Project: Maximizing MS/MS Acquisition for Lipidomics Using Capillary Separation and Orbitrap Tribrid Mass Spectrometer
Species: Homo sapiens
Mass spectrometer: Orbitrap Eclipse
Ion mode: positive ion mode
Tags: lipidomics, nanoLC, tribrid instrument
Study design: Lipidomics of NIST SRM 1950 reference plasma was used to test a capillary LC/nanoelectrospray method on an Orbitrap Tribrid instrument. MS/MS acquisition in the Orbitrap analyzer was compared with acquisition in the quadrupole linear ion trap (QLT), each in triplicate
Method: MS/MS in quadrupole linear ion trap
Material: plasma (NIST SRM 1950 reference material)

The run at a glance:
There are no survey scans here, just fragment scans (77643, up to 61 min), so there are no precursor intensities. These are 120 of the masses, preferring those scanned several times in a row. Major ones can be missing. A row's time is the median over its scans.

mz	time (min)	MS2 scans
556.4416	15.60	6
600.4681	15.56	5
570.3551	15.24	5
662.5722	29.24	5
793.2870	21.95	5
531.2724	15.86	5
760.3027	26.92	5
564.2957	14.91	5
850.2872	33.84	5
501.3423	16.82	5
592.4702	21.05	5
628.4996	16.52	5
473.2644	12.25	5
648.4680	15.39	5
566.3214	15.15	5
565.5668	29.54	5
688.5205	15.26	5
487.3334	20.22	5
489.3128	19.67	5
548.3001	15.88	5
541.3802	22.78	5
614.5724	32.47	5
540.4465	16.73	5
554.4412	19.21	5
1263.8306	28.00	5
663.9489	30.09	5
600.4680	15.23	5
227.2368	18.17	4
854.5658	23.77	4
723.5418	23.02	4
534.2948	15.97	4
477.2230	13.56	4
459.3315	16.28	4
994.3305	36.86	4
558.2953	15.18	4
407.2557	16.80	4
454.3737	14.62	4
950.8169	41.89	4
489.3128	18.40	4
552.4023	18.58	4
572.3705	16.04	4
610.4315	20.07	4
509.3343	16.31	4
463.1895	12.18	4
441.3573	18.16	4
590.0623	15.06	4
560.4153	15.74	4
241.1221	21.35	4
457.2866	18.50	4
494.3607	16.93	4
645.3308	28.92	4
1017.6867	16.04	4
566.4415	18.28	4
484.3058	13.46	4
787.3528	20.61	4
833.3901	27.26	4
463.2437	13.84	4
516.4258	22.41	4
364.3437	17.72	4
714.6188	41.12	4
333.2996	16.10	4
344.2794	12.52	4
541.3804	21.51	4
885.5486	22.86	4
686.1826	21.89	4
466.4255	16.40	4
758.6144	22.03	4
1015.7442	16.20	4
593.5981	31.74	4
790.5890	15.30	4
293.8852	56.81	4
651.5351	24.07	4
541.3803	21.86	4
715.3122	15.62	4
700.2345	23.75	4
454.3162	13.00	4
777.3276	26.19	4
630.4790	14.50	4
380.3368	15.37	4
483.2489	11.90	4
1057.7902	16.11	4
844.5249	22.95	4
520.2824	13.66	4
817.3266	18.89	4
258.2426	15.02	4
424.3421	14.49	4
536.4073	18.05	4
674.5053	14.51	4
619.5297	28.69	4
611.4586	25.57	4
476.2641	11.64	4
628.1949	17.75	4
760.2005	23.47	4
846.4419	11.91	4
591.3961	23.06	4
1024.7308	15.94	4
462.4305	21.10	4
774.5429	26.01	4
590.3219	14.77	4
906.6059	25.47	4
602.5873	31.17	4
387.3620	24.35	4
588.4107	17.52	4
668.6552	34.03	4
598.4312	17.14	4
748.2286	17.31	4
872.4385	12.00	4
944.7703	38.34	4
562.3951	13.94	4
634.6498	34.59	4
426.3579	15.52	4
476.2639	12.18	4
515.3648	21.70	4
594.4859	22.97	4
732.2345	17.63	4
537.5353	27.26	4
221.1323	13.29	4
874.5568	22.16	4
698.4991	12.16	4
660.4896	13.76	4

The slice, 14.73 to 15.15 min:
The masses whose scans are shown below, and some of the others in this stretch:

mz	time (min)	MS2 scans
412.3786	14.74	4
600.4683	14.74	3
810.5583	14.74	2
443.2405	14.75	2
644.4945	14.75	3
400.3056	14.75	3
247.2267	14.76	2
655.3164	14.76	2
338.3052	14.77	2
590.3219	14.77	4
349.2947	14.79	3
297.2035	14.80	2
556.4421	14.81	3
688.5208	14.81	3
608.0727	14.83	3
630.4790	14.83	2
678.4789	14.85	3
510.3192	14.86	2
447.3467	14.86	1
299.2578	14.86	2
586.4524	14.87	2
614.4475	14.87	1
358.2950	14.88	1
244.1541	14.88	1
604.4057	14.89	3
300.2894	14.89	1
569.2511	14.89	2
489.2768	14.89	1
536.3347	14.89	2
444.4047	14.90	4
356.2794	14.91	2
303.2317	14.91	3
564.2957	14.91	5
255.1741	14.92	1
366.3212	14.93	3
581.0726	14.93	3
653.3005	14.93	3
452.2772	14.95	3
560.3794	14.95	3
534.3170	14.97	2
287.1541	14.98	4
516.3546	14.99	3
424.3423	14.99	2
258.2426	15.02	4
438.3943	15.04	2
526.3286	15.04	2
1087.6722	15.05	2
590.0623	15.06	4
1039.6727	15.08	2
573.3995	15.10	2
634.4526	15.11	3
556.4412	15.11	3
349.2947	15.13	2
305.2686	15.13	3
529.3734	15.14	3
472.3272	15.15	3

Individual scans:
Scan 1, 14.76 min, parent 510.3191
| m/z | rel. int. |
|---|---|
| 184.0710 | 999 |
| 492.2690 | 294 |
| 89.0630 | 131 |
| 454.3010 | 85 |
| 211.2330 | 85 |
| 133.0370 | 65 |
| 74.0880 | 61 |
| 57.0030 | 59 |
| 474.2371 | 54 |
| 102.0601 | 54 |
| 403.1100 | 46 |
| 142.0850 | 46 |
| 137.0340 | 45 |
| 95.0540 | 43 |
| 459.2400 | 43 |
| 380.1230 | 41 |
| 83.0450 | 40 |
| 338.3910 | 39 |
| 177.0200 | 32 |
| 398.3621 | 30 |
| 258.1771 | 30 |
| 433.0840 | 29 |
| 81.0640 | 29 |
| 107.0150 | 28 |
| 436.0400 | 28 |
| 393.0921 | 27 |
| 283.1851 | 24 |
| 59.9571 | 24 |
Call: Tentative composition C24H49NO8P+.

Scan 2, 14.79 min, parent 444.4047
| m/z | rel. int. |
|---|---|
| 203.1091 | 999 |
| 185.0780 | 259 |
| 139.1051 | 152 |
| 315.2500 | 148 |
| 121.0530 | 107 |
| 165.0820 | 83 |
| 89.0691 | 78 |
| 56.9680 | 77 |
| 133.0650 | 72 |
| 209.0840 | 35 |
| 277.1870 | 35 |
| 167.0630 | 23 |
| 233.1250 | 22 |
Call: Composition C26H54NO4+; not identified further. A better scan would help confirm this. Much of the strong signal is not assigned to this ion.

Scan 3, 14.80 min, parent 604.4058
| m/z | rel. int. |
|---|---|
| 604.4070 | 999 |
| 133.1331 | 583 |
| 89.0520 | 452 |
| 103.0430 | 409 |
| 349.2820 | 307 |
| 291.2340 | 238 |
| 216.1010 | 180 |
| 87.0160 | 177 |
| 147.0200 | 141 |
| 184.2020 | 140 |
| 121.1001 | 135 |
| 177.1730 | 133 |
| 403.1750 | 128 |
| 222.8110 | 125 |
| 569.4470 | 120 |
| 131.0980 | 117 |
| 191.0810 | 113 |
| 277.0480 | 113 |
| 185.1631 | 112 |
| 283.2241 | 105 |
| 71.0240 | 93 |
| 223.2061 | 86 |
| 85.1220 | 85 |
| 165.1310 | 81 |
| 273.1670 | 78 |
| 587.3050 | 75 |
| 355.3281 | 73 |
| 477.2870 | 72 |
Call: No formula scored well. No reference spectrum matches.

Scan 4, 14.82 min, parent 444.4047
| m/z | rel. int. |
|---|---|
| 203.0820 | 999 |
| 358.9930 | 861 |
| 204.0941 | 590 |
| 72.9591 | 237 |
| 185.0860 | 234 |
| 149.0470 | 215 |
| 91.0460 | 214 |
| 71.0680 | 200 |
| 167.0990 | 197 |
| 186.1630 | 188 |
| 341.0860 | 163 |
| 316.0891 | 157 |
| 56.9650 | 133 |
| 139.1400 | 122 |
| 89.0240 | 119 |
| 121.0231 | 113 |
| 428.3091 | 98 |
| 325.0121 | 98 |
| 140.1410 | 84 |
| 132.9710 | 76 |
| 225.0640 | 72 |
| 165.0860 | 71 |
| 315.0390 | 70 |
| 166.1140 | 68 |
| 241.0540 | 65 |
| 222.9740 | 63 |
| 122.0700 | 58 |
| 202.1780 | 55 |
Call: Composition C26H54NO4+; not identified further. A better scan would help confirm this. Much of the strong signal is not assigned to this ion.

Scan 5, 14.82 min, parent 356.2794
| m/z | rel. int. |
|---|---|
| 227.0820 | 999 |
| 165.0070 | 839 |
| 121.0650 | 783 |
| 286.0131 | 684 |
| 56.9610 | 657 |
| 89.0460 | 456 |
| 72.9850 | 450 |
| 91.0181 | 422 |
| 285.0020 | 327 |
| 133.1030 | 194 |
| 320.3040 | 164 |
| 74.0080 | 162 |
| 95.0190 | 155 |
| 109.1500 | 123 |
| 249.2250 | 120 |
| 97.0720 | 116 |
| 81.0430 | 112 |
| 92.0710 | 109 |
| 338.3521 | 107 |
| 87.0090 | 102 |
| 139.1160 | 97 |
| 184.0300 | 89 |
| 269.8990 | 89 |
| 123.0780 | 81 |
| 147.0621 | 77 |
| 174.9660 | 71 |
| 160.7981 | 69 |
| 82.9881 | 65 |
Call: Assigned product ions: 121.0650 C8H9O+, 92.0710 C3H10NO2+. Tentative composition C20H38NO4+. Much of the strong signal is not assigned to this ion.

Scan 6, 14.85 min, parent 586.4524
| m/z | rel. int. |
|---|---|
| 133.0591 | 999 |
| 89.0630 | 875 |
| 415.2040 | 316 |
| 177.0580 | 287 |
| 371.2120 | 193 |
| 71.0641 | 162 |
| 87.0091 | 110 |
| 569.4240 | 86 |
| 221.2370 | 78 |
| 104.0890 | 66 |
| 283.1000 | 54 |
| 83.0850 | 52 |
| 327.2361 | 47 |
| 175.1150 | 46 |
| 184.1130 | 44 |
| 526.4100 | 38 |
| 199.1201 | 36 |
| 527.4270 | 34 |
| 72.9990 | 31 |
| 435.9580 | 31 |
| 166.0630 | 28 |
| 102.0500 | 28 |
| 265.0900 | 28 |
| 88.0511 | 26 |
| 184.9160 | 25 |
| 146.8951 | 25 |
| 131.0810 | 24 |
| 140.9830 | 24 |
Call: Composition C29H64NO10+; not identified further. A better scan would help confirm this.

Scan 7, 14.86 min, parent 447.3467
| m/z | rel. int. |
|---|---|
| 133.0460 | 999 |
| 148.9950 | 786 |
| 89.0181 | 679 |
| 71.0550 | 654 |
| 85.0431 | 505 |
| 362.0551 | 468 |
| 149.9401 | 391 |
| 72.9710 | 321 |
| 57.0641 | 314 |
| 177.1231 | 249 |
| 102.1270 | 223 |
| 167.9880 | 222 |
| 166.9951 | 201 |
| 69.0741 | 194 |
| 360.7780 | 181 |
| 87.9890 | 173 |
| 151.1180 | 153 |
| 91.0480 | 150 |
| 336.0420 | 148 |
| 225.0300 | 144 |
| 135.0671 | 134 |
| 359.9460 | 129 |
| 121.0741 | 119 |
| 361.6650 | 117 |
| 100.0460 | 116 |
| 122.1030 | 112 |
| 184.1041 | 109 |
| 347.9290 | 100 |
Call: Tentative composition C28H47O4+. Much of the strong signal is not assigned to this ion.

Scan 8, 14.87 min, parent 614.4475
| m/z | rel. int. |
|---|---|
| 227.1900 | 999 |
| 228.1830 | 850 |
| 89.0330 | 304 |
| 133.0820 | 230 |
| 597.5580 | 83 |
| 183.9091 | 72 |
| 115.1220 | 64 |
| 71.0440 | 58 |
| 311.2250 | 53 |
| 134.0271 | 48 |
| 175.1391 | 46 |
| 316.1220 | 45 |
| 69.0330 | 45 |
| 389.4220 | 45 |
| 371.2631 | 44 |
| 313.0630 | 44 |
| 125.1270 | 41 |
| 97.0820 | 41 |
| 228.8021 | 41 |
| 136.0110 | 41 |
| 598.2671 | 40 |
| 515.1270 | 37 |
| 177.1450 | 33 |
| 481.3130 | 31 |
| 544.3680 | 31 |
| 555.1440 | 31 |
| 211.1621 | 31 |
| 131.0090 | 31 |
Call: Composition C30H64NO11+; not identified further. A better scan would help confirm this. Much of the strong signal is not assigned to this ion.

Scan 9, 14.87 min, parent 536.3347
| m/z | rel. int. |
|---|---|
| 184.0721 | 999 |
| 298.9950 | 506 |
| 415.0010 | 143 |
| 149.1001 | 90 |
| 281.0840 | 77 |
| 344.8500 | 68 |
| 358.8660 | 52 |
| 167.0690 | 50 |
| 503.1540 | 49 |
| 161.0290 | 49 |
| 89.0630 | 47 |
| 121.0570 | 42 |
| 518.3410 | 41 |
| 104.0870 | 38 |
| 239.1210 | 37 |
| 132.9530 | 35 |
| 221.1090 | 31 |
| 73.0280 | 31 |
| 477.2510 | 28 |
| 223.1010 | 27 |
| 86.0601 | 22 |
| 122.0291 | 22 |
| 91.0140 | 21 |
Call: Peaks explained: 184.0721 C5H15NO4P+, 167.0690 C9H11O3+. A weak lead: PC 18:1, C26H50NO8P, [M+H]+.

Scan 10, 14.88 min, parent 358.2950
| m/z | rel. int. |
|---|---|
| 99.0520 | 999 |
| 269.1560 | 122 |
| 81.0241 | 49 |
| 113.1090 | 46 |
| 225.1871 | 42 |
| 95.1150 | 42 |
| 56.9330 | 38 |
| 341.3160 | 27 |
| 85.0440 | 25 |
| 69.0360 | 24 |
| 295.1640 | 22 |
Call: Tentative composition C20H40NO4+. A better scan would help confirm this.

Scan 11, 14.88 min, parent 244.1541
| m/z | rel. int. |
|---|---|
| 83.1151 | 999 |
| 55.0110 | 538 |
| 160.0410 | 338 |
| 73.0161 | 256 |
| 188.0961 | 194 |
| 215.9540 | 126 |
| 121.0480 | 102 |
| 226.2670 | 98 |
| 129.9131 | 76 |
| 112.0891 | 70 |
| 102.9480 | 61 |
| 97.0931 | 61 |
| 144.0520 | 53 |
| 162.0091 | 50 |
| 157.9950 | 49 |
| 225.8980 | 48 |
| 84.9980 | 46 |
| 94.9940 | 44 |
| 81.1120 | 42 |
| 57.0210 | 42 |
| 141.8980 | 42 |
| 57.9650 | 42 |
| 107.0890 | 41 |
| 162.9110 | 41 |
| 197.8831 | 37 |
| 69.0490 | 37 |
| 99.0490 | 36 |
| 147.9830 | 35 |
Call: Tentative composition C12H22NO4+. Much of the strong signal is not assigned to this ion.

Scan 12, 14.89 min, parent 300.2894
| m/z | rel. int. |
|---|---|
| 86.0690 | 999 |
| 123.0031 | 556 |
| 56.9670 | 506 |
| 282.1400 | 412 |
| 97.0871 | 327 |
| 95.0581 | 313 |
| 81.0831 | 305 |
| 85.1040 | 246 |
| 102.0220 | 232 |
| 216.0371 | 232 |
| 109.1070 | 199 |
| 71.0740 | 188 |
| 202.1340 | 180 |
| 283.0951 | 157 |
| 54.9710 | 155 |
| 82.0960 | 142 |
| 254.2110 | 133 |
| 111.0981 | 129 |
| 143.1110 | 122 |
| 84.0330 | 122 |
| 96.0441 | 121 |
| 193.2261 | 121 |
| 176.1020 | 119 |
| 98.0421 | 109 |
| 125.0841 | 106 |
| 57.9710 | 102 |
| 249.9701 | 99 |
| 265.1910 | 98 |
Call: Tentative composition C18H38NO2+. Much of the strong signal is not assigned to this ion.

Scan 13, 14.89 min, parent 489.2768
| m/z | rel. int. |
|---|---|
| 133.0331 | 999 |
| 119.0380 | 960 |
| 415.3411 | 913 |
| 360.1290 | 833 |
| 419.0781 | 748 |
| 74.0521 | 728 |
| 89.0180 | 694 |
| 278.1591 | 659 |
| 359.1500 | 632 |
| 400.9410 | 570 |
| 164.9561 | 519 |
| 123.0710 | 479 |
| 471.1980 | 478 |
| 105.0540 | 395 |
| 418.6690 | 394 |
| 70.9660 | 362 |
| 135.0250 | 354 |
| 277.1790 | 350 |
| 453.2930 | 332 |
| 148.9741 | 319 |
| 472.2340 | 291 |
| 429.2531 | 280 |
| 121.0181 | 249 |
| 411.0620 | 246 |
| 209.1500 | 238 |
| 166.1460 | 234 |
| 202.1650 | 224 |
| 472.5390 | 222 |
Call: Neutral losses: C2H4O2 to 429.2531. No formula scored well. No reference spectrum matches.

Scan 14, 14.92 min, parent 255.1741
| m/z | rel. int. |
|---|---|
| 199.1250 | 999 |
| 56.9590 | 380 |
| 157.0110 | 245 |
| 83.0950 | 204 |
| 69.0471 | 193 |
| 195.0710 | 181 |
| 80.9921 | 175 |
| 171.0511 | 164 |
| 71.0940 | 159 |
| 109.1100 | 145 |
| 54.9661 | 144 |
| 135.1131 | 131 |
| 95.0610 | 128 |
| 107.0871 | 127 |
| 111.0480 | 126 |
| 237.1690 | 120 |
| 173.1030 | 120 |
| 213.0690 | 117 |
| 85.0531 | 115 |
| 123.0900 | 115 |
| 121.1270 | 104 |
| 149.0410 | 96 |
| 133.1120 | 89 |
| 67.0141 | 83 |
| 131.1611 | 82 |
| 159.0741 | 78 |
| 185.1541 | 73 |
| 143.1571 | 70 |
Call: No formula scored well. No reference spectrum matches.

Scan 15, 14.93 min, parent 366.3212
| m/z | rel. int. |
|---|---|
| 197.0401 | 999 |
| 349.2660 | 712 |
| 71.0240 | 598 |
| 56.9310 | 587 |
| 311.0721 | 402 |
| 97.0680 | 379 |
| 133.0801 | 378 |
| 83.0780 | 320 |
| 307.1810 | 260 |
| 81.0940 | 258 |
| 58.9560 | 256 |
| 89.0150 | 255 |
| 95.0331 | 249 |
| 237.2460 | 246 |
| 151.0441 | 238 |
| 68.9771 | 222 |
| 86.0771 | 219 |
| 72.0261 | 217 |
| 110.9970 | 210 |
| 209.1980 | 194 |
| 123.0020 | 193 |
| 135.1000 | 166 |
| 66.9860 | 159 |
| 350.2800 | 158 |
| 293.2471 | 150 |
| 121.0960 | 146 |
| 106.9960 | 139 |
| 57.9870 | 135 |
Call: Composition C19H44NO5+; not identified further. A better scan would help confirm this. Much of the strong signal is not assigned to this ion.

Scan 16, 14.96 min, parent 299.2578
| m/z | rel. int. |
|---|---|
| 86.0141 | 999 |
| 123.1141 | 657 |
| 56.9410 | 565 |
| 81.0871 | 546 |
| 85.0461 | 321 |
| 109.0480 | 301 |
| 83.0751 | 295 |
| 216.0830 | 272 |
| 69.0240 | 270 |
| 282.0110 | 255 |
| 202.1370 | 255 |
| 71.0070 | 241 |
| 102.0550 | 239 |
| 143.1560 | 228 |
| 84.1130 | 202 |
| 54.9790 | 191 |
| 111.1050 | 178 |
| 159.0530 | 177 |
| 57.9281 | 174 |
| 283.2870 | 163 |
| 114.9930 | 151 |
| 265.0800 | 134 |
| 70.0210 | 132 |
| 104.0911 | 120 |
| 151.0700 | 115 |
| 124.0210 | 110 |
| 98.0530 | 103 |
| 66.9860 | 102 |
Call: Tentative composition C18H35O3+. Much of the strong signal is not assigned to this ion.

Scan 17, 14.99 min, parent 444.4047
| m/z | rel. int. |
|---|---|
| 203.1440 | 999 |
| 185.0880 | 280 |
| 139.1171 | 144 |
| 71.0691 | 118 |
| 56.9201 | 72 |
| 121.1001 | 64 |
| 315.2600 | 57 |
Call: Tentative composition C26H54NO4+. This ion alone may not settle the call.

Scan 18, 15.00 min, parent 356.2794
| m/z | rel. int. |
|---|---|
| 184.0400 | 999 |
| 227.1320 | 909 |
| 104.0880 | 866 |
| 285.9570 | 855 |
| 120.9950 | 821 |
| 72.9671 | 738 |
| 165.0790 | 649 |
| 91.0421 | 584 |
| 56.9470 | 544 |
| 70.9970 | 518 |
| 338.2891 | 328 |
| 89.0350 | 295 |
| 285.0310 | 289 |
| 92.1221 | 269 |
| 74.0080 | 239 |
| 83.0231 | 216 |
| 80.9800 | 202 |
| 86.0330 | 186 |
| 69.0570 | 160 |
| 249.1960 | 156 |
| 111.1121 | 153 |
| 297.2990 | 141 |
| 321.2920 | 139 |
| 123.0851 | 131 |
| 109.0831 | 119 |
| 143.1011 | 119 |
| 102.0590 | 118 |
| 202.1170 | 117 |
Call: Tentative composition C20H38NO4+. Much of the strong signal is not assigned to this ion.

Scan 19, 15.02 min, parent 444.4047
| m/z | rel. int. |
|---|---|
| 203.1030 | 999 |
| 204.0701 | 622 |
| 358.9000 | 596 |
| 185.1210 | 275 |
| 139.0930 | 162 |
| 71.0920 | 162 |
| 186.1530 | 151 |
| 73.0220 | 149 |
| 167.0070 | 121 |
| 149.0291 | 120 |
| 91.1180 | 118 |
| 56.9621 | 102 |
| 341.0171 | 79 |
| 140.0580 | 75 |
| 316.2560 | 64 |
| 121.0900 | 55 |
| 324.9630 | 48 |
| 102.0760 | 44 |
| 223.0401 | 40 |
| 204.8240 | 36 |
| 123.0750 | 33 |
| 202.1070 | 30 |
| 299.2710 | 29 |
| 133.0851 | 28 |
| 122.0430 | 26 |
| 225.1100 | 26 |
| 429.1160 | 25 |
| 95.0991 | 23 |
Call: Tentative composition C26H54NO4+. Much of the strong signal is not assigned to this ion.

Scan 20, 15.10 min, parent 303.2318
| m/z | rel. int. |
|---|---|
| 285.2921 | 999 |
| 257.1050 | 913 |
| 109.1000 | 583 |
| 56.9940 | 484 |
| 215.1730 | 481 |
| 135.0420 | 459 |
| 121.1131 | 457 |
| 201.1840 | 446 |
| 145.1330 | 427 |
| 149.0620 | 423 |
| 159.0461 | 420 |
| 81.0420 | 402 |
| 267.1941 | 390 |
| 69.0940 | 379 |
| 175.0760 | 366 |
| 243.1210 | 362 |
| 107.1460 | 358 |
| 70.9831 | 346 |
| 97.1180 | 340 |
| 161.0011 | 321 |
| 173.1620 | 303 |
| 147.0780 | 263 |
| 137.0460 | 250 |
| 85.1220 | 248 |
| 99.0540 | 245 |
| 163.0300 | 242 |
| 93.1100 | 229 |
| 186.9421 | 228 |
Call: Fragments: 201.1840 C12H25O2+, 109.1000 C8H13+. Tentative composition C20H31O2+. Much of the strong signal is not assigned to this ion.

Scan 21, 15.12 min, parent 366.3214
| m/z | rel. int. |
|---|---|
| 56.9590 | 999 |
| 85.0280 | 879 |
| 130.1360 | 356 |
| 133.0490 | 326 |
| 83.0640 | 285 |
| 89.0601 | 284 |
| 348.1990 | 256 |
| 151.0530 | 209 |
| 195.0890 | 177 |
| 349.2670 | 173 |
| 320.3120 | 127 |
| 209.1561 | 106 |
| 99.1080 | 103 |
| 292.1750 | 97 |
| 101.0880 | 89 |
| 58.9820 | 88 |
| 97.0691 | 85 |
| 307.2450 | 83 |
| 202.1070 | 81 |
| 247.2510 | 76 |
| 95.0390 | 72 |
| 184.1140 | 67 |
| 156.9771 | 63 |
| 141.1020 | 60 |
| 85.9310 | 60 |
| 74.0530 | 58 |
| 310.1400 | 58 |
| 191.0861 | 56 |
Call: Tentative composition C19H44NO5+. A better scan would help confirm this.

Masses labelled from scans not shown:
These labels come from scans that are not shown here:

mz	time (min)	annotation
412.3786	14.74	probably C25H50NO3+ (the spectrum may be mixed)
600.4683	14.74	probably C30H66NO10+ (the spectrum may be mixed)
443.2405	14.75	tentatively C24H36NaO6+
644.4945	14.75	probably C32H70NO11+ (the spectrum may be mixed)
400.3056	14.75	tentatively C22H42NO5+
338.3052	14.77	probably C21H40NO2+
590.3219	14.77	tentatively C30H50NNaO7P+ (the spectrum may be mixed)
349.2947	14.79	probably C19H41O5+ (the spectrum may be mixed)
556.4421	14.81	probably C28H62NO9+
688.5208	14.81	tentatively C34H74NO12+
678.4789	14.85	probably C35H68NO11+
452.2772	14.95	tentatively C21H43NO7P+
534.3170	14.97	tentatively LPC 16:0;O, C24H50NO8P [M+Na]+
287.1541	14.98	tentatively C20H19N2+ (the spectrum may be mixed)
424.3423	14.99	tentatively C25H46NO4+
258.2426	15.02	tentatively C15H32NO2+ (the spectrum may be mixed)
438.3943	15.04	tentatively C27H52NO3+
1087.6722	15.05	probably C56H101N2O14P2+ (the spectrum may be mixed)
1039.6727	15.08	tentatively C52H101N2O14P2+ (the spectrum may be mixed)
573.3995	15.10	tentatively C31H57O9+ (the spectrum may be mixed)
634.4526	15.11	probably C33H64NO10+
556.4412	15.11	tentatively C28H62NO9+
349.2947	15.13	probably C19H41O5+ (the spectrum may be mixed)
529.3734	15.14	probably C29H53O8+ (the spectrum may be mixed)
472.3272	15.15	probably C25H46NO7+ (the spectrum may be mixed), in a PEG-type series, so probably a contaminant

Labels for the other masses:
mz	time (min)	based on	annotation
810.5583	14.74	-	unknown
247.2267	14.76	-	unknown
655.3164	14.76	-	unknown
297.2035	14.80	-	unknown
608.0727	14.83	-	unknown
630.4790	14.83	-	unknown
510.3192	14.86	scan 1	tentatively C24H49NO8P+
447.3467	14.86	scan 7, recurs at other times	tentatively C28H47O4+ (the spectrum may be mixed) (perhaps background, or a peak's tail)
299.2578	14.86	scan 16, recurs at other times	tentatively C18H35O3+ (the spectrum may be mixed) (perhaps background, or a peak's tail)
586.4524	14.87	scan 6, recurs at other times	probably C29H64NO10+ (perhaps background, or a peak's tail)
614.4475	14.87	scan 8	probably C30H64NO11+ (the spectrum may be mixed)
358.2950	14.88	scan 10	tentatively C20H40NO4+
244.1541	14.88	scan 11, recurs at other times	tentatively C12H22NO4+ (the spectrum may be mixed) (perhaps background, or a peak's tail)
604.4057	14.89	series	likely a PEG-type polymer or detergent, in a series with steps of C2H4O
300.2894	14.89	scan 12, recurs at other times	tentatively C18H38NO2+ (the spectrum may be mixed) (perhaps background, or a peak's tail)
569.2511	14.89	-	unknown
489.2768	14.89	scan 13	unknown
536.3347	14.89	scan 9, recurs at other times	tentatively PC 18:1, C26H50NO8P [M+H]+ (perhaps background, or a peak's tail)
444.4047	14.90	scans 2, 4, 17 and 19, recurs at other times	probably C26H54NO4+ (the spectrum may be mixed) (perhaps background, or a peak's tail)
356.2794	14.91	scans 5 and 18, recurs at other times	tentatively C20H38NO4+ (the spectrum may be mixed) (perhaps background, or a peak's tail)
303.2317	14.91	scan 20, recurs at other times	tentatively C20H31O2+ (the spectrum may be mixed) (perhaps background, or a peak's tail)
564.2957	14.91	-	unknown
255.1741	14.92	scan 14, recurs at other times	unknown (perhaps background, or a peak's tail)
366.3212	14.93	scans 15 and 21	probably C19H44NO5+ (the spectrum may be mixed)
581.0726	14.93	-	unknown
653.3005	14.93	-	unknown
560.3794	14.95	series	likely a PEG-type polymer or detergent, in a series with steps of C2H4O
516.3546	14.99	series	likely a PEG-type polymer or detergent, in a series with steps of C2H4O
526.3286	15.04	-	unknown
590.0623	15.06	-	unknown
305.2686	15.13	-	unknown